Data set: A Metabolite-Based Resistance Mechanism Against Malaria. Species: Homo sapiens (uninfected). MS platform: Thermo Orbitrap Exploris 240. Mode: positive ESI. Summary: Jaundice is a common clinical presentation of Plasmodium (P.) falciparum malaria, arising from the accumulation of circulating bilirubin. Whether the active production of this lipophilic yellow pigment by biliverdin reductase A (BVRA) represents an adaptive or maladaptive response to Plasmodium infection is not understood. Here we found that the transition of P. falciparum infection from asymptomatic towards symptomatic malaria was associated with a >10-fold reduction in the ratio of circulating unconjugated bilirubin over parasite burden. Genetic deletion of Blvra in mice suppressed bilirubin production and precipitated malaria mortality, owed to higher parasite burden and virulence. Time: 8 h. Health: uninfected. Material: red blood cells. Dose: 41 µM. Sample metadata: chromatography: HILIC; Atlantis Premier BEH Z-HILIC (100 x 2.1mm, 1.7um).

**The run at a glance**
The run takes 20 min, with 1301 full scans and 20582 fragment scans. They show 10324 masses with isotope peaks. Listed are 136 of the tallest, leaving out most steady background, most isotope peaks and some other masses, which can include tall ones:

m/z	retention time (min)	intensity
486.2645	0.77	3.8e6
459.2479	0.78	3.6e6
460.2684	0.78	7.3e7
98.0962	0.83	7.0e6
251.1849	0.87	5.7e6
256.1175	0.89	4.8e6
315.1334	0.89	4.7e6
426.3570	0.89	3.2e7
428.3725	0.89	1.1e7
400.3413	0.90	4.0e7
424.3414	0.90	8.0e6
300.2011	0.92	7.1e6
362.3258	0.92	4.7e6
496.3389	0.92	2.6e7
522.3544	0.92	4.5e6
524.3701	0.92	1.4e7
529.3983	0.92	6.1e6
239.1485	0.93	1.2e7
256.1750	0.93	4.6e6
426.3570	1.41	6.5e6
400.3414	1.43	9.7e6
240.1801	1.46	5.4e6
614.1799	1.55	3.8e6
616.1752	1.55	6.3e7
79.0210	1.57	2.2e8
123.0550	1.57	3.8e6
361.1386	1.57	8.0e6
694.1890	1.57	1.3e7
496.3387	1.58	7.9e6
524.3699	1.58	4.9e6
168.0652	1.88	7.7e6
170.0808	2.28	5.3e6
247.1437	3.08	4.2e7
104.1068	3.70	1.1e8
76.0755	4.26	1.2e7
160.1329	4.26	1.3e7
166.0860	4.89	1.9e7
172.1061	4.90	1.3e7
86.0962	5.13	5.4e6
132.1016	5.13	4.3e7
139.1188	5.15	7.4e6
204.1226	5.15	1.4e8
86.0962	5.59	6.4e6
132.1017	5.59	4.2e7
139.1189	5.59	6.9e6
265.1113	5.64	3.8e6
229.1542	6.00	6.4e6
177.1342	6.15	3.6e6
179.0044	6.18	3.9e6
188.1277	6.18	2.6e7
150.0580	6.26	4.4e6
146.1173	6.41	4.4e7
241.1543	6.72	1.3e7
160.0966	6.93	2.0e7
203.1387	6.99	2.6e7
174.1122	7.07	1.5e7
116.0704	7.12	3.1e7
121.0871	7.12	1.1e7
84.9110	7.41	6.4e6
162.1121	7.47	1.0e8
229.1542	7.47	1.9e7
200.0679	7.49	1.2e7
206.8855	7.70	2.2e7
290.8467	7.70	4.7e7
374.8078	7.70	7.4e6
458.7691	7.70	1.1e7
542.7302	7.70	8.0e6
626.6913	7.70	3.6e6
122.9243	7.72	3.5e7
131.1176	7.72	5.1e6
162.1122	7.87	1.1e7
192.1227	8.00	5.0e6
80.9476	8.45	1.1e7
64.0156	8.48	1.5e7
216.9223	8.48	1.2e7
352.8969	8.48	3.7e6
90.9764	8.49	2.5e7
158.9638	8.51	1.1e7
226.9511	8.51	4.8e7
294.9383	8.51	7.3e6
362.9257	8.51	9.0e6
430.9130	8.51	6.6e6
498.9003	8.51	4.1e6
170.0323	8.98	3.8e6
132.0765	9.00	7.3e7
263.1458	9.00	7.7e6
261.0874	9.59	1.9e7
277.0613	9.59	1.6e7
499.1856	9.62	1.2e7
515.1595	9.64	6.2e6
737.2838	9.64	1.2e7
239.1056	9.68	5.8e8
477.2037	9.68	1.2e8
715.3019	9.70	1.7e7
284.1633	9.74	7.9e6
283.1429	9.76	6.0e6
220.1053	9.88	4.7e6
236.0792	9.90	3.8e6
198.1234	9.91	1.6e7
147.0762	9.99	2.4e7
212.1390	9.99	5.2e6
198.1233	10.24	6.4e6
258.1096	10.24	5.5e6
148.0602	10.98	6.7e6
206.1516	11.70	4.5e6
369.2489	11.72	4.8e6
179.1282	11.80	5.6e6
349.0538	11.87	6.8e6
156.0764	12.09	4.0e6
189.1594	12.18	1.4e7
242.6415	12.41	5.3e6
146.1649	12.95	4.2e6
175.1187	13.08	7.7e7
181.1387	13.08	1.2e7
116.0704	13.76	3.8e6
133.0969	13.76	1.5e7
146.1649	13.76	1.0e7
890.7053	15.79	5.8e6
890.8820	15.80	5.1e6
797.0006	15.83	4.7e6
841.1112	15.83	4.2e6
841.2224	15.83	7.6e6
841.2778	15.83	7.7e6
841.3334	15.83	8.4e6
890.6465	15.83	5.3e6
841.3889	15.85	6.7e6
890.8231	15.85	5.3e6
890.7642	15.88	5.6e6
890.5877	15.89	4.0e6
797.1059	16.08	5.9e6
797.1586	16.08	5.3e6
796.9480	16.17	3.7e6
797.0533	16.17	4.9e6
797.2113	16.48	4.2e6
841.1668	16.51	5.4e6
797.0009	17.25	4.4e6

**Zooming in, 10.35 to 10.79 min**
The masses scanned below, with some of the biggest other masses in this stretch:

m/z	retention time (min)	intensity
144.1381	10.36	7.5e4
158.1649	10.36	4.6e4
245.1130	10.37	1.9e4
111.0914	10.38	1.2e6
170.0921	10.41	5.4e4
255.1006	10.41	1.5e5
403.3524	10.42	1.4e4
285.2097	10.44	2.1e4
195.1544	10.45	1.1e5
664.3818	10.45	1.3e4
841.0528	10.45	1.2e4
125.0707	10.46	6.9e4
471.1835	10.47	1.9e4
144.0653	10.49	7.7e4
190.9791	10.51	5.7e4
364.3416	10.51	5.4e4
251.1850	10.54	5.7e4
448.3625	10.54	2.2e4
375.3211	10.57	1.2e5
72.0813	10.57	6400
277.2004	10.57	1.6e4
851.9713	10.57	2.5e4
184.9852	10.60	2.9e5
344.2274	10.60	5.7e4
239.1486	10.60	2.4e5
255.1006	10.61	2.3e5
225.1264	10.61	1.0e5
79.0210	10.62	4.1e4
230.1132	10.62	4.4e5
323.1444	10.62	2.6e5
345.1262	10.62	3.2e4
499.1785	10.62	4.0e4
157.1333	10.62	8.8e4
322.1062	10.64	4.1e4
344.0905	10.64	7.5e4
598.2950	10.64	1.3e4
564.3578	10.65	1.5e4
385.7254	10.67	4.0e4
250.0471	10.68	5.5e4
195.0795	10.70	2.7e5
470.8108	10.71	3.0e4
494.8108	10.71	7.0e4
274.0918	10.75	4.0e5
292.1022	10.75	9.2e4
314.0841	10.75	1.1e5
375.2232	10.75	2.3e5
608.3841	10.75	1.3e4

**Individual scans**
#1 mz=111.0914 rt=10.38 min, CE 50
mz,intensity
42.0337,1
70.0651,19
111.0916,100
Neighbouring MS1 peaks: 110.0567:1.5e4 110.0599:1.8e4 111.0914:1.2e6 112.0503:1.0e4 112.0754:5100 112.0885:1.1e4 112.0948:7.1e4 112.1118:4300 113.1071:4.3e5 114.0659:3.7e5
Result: The ion is C6H11N2+. This scan alone may not settle the call. (p = 0.97).
Assigned peaks:
111.0916 C6H11N2+ (precursor)
70.0651 C4H8N+ (loss of C2H3N)
42.0337 C2H4N+ (loss of C4H7N)

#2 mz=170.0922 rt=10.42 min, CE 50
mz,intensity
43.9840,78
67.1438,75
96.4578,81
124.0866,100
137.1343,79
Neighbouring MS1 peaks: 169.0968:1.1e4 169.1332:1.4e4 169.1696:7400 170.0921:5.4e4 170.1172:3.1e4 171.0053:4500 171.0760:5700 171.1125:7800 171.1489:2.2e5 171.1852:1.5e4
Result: Ion C7H12N3O2+, likely [M+H]+ of C7H11N3O2; structure open. Much of the strong signal is not assigned to this ion.

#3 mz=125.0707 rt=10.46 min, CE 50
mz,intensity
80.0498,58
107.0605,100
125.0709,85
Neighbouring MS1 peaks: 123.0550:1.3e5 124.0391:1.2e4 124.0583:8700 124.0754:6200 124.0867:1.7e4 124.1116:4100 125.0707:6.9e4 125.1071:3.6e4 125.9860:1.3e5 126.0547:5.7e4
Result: Ion C6H9N2O+, likely [M+H]+ of C6H8N2O; structure open. (p = 0.96).
Chance of each structure for C6H8N2O [M+H]+:
2,4-diaminophenol, Nc1ccc(O)c(N)c1: 19%
4-aminopyridine-3-methanol, Nc1ccncc1CO: 3%
something else: 78%
Assigned peaks:
125.0709 C6H9N2O+ (precursor)
107.0605 C6H7N2+ (loss of H2O)
80.0498 C5H6N+ (loss of CH3NO)

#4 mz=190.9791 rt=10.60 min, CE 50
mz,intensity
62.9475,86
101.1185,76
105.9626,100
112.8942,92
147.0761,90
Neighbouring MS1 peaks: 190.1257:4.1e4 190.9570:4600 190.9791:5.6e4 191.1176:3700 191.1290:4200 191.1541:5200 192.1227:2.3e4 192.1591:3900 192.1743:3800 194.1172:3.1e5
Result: Reads as inorganic or metal-containing ion. (p = 0.65)

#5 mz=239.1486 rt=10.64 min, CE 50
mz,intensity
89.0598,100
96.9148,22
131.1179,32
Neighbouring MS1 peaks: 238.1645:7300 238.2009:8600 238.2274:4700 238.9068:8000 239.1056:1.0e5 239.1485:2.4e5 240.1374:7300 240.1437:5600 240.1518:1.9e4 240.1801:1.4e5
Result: [M+H]+ of C10H22O6; best candidate, uncertain: pentaethylene glycol, OCCOCCOCCOCCOCCO. (p = 0.52).
Chance of each structure for C10H22O6 [M+H]+:
pentaethylene glycol, OCCOCCOCCOCCOCCO: 52%
something else: 48%
Assigned peaks:
89.0598 C4H9O2+ (loss of C6H14O4)

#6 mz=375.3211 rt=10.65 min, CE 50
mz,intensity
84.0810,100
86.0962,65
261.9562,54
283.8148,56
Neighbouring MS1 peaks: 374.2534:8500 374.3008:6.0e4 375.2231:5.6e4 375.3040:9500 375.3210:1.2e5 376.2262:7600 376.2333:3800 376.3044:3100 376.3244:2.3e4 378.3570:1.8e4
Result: Tentative composition C20H43N2O4+. (p = 0.59).
Assigned peaks:
86.0962 C5H12N+
84.0810 C5H10N+

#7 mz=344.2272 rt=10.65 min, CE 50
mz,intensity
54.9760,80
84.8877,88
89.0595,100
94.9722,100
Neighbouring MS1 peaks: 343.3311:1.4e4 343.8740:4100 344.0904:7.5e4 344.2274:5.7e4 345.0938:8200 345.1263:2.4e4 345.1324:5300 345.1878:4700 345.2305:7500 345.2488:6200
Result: [M+NH4]+ of C14H30O8, probably heptaethylene glycol, OCCOCCOCCOCCOCCOCCOCCO. The spectrum may be mixed.

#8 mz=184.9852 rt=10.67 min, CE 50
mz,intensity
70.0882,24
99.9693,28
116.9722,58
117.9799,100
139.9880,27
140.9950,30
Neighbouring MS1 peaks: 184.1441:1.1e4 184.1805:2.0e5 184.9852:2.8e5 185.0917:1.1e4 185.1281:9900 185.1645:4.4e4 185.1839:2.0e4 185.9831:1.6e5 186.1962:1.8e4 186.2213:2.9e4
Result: Reads as inorganic or metal-containing ion. (p = 0.80)

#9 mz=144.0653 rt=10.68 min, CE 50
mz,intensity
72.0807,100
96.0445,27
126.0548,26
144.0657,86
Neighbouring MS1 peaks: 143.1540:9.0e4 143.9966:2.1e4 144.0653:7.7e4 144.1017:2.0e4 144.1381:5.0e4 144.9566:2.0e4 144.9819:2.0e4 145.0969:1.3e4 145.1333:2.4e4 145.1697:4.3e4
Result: Ion C6H10NO3+, likely [M+H]+ of C6H9NO3; structure open. (p = 0.83) The spectrum may be mixed.
Chance of each structure for C6H9NO3 [M+H]+:
Trimethadione, CN1C(=O)OC(C)(C)C1=O: 38%
something else: 62%
Assigned peaks:
144.0657 C6H10NO3+ (precursor)
126.0548 C6H8NO2+ (loss of H2O)
96.0445 C5H6NO+ (loss of CH4O2)
72.0807 C4H10N+ (loss of C2O3)

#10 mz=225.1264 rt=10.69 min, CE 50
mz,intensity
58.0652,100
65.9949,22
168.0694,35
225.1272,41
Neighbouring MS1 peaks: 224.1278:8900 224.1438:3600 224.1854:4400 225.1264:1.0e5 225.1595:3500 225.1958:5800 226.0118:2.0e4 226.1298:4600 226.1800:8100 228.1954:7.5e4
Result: Ion C8H21N2O3S+, likely [M+H]+ of C8H20N2O3S; structure open. (p = 0.72).
Assigned peaks:
225.1272 C8H21N2O3S+ (precursor)
168.0694 C5H14NO3S+ (loss of C3H7N)
58.0652 C3H8N+ (loss of C5H13NO3S)

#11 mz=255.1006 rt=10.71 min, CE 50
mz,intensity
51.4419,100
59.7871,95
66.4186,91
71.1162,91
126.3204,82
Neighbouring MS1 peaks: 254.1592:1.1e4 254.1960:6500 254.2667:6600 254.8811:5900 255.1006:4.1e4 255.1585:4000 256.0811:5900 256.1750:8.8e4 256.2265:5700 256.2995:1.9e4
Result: Tentative composition C8H19N2O5S+. This scan alone may not settle the call. Much of the strong signal is not assigned to this ion.

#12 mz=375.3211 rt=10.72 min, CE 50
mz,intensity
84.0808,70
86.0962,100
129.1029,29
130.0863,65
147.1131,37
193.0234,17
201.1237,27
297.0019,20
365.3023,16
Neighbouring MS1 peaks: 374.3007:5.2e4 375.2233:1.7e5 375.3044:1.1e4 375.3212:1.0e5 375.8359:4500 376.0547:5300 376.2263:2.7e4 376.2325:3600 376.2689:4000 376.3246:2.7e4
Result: Tentative composition C20H43N2O4+. This scan alone may not settle the call. (p = 0.80) The spectrum may be mixed.
Assigned peaks:
201.1237 C9H17N2O3+
147.1131 C6H15N2O2+
130.0863 C6H12NO2+
129.1029 C6H13N2O+
86.0962 C5H12N+
84.0808 C5H10N+

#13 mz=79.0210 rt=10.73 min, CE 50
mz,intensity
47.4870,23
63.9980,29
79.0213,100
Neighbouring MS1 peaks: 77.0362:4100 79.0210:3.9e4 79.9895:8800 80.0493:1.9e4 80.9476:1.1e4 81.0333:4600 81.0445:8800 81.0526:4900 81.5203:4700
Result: [M+H]+ of C2H6OS, probably Dimethyl sulfoxide, C[S+](C)[O-]. This scan alone may not settle the call. (p = 0.84).
Chance of each structure for C2H6OS [M+H]+:
Dimethyl sulfoxide, C[S+](C)[O-]: 84%
something else: 16%

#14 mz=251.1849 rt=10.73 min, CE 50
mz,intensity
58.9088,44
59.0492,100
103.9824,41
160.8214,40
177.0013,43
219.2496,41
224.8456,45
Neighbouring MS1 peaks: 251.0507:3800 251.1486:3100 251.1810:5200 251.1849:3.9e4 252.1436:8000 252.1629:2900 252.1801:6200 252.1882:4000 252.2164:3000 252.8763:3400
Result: Tentative composition C12H27O5+. This scan alone may not settle the call. Much of the strong signal is not assigned to this ion.

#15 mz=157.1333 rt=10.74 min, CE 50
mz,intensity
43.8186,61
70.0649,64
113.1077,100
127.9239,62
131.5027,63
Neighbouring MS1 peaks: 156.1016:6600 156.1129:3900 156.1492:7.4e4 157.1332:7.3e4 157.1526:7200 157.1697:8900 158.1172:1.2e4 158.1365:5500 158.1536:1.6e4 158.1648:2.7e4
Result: Ion C8H17N2O+, likely [M+H]+ of C8H16N2O; structure open. Much of the strong signal is not assigned to this ion.

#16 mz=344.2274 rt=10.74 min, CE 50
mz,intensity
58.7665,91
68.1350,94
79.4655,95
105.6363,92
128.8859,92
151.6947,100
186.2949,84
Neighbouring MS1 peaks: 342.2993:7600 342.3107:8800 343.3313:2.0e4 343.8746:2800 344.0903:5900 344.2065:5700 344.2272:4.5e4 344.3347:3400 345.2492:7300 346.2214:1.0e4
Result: Tentative composition C14H34NO8+. This scan alone may not settle the call. Much of the strong signal is not assigned to this ion.

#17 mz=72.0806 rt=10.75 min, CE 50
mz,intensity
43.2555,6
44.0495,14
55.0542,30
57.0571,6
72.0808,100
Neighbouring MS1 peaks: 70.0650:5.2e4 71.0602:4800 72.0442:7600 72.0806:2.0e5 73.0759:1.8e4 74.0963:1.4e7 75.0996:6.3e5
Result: Ion C4H10N+, likely [M+H]+ of C4H9N; structure open. (p = 0.90).
Chance of each structure:
Pyrrolidine, C1CCNC1 as [M+H]+: 21%
1-amino-2-methylpropan-2-ol, CC(C)(O)CN as [M+H-H2O]+: 5%
something else: 74%
Assigned peaks:
72.0808 C4H10N+ (precursor)
55.0542 C4H7+ (loss of NH3)
44.0495 C2H6N+ (loss of C2H4)

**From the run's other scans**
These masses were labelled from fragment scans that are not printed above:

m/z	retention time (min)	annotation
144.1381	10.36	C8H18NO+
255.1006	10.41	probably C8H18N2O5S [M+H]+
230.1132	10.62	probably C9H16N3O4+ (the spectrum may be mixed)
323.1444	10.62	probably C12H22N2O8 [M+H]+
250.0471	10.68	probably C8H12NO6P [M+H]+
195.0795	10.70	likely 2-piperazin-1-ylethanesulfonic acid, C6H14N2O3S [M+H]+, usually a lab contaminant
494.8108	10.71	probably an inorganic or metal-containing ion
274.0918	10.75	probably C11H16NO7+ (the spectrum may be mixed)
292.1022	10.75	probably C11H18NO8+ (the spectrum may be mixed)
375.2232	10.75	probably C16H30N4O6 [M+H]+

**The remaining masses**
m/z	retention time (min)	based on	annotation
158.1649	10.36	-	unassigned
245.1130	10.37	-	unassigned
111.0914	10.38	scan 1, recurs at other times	probably C6H11N2+ (perhaps background, or a peak's tail)
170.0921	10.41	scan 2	probably C7H11N3O2 [M+H]+ (the spectrum may be mixed)
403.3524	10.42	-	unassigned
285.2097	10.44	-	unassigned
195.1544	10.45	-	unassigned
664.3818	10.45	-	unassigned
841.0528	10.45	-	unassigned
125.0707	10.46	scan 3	probably C6H8N2O [M+H]+
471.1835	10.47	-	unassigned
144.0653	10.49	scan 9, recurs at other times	probably C6H9NO3 [M+H]+ (the spectrum may be mixed) (perhaps background, or a peak's tail)
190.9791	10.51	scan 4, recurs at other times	probably an inorganic or metal-containing ion (perhaps background, or a peak's tail)
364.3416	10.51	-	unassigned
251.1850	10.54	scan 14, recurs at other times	tentatively C12H27O5+ (the spectrum may be mixed) (perhaps background, or a peak's tail)
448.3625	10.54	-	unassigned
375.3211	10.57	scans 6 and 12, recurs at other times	tentatively C20H43N2O4+ (perhaps background, or a peak's tail)
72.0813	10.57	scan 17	probably C4H9N [M+H]+
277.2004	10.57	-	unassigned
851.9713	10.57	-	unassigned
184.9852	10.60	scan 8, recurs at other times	probably an inorganic or metal-containing ion (perhaps background, or a peak's tail)
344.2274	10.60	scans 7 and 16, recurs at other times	likely heptaethylene glycol, C14H30O8 [M+NH4]+ (the spectrum may be mixed), usually a lab contaminant (perhaps background, or a peak's tail)
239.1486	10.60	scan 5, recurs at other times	tentatively pentaethylene glycol, C10H22O6 [M+H]+, usually a lab contaminant (perhaps background, or a peak's tail)
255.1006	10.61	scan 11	tentatively C8H19N2O5S+ (the spectrum may be mixed)
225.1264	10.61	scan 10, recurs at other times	probably C8H20N2O3S [M+H]+ (perhaps background, or a peak's tail)
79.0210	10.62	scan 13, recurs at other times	likely Dimethyl sulfoxide, C2H6OS [M+H]+, usually a lab contaminant (perhaps background, or a peak's tail)
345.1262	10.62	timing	probably [M+Na]+ of the molecule that gives 323.1444 (C12H22N2O8)
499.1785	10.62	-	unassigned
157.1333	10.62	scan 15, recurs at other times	probably C8H16N2O [M+H]+ (the spectrum may be mixed) (perhaps background, or a peak's tail)
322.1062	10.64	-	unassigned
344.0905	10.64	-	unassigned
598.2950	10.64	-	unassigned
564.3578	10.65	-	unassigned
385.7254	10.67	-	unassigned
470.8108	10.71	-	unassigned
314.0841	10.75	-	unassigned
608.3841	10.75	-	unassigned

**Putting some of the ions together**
- At 10.62 min, 2 masses probably come from one molecule, C12H22N2O8: 323.1444 [M+H]+ and 345.1262 [M+Na]+.